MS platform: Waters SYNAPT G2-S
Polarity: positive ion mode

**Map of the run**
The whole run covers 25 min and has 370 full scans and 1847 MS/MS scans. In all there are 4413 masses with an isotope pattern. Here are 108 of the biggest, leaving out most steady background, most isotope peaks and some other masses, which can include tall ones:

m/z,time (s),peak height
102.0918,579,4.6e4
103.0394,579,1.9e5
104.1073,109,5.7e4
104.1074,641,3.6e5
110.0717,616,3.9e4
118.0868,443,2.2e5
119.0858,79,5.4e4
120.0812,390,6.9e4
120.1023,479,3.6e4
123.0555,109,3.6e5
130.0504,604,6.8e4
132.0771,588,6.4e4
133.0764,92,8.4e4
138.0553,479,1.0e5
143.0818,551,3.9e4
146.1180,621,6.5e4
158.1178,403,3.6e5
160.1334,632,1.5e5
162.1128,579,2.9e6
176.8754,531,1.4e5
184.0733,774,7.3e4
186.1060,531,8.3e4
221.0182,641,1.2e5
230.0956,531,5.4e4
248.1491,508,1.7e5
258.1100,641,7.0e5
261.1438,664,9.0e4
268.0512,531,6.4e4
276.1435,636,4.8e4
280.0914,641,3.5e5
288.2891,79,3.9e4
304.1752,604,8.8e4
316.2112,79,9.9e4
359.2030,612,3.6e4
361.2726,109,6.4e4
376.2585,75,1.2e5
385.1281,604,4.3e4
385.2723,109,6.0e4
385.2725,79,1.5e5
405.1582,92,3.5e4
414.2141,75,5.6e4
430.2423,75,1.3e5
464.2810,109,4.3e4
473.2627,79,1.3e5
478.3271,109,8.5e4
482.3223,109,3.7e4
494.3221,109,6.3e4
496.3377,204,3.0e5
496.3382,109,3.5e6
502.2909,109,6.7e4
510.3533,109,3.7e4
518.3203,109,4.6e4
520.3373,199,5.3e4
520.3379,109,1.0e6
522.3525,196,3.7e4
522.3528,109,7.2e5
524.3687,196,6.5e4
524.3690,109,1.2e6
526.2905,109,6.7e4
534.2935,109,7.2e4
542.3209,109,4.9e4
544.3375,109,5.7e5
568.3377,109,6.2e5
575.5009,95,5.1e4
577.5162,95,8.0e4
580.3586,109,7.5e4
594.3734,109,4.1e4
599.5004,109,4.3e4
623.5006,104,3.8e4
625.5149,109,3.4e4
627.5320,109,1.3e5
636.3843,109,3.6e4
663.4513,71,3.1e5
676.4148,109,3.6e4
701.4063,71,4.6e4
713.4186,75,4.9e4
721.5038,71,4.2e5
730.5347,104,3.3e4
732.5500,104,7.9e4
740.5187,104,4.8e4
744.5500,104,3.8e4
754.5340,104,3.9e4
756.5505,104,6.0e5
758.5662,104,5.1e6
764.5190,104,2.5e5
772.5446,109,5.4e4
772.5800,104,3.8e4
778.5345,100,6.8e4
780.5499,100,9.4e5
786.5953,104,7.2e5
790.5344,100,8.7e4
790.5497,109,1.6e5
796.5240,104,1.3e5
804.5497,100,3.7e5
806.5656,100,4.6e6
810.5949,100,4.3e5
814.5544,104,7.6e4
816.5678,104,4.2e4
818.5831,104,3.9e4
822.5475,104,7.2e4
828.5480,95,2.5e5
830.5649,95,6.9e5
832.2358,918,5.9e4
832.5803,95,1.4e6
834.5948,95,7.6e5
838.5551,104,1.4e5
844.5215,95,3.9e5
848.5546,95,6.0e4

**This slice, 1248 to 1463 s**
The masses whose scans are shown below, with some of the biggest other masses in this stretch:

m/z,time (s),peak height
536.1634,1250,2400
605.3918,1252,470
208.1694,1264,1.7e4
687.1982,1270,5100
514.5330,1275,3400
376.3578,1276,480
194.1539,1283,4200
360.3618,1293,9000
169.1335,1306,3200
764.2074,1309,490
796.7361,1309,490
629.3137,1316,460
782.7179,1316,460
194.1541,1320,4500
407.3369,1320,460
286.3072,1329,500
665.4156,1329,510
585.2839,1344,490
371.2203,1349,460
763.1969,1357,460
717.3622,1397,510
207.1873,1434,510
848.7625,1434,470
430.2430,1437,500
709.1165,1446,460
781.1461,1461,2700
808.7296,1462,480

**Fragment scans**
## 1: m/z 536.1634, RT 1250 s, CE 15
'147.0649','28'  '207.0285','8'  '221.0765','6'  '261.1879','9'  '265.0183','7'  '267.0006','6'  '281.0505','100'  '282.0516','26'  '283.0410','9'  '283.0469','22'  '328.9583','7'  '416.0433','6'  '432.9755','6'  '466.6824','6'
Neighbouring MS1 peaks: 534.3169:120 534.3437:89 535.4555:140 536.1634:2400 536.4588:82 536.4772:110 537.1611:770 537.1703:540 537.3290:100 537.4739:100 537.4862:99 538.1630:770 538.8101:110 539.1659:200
Reads as siloxane background ion. A better scan would help confirm this.

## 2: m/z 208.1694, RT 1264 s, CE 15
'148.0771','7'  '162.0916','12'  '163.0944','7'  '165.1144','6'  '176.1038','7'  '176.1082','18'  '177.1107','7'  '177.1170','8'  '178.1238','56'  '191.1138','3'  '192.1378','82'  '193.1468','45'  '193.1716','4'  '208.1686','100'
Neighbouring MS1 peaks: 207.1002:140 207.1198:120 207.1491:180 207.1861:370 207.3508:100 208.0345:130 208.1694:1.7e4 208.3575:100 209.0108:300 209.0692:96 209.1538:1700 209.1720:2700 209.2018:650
Tentative composition C13H22NO+.
Chance of each structure for C13H21NO [M+H]+: CC(C)(C)c1ccc(O)c(C(C)(C)C)n1 (in silico): 13%; other: 87%
Peak formulas, by exact mass: m/z 178.1238 C11H16NO+ (loss of C2H6); m/z 192.1378 C12H18NO+ (loss of CH4); m/z 193.1468 C12H19NO+•; m/z 208.1686 C13H22NO+ precursor

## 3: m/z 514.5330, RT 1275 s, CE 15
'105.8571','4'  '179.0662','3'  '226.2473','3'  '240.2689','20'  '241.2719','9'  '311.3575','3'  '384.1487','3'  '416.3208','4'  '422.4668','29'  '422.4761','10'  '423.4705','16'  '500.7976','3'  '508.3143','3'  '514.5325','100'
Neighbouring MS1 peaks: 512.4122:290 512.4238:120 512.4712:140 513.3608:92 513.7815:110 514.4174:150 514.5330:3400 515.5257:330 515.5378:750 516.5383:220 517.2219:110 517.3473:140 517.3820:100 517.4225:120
Tentative composition C36H68N+.

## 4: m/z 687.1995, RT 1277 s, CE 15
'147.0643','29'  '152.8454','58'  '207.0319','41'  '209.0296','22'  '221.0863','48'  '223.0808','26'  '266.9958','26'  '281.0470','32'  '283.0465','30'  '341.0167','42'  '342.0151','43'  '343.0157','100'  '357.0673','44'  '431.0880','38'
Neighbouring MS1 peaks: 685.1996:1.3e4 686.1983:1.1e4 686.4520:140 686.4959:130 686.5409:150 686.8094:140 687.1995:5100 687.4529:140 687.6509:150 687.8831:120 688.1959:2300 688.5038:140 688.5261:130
Reads as siloxane background ion. A better scan would help confirm this.

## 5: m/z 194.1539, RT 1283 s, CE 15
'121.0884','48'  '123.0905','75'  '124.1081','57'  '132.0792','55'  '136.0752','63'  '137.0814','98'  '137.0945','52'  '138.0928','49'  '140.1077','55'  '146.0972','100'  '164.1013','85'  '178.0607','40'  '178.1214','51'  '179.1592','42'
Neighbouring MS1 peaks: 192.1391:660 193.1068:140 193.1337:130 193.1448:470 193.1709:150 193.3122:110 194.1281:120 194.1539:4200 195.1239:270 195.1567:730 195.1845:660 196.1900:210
Tentative composition C12H20NO+. Some main peaks are unassigned, so the spectrum may be mixed.

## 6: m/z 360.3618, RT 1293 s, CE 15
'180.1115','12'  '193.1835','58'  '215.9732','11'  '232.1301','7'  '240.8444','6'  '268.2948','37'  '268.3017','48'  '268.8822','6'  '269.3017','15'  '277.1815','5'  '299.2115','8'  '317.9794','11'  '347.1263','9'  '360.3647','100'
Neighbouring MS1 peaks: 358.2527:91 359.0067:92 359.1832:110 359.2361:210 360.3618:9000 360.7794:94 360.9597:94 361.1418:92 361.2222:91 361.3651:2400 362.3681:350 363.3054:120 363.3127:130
Tentatively Cetalkonium, CCCCCCCCCCCCCCCC[N+](C)(C)Cc1ccccc1 or a related isomer (C25H46N, [M]+).

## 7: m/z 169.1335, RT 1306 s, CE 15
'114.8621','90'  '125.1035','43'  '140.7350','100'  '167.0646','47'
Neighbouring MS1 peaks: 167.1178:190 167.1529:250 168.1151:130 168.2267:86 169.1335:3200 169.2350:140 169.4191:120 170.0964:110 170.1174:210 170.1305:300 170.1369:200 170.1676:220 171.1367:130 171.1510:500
Tentative composition C9H17N2O+. A better scan would help confirm this. Some main peaks are unassigned, so the spectrum may be mixed.

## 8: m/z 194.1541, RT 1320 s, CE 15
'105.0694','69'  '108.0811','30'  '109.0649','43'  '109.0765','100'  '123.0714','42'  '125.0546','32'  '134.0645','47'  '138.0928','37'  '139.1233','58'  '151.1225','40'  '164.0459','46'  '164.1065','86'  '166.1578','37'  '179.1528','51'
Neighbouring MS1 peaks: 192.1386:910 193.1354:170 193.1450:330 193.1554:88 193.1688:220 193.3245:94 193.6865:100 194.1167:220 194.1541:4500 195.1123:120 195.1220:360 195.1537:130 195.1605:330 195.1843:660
Tentative composition C12H20NO+. A better scan would help confirm this. Some main peaks are unassigned, so the spectrum may be mixed.

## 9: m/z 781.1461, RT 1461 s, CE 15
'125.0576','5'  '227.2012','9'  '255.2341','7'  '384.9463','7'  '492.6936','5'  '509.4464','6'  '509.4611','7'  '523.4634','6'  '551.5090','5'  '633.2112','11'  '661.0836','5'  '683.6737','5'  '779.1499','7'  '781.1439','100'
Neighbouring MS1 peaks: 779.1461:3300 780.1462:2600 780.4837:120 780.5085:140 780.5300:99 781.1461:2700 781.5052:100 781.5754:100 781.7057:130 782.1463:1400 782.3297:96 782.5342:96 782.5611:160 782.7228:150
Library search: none. No formula scored well.

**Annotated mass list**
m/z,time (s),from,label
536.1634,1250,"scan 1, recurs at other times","probably a siloxane background ion (perhaps background, or a peak's tail)"
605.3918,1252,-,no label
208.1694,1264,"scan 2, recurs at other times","tentatively C13H22NO+ (perhaps background, or a peak's tail)"
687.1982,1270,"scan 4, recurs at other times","probably a siloxane background ion (perhaps background, or a peak's tail)"
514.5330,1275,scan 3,tentatively C36H68N+
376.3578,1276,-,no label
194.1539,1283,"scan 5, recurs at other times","tentatively C12H20NO+ (the spectrum may be mixed) (perhaps background, or a peak's tail)"
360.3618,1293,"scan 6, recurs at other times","tentatively Cetalkonium or an isomer, C25H46N [M]+, usually a lab contaminant (perhaps background, or a peak's tail)"
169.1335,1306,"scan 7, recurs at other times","tentatively C9H17N2O+ (the spectrum may be mixed) (perhaps background, or a peak's tail)"
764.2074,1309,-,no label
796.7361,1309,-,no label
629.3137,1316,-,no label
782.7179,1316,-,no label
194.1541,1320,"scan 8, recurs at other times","tentatively C12H20NO+ (the spectrum may be mixed) (perhaps background, or a peak's tail)"
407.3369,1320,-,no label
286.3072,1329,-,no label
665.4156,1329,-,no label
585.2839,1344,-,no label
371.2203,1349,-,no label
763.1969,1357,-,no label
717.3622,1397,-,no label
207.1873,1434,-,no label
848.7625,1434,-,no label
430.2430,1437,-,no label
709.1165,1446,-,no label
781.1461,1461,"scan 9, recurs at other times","no label (perhaps background, or a peak's tail)"
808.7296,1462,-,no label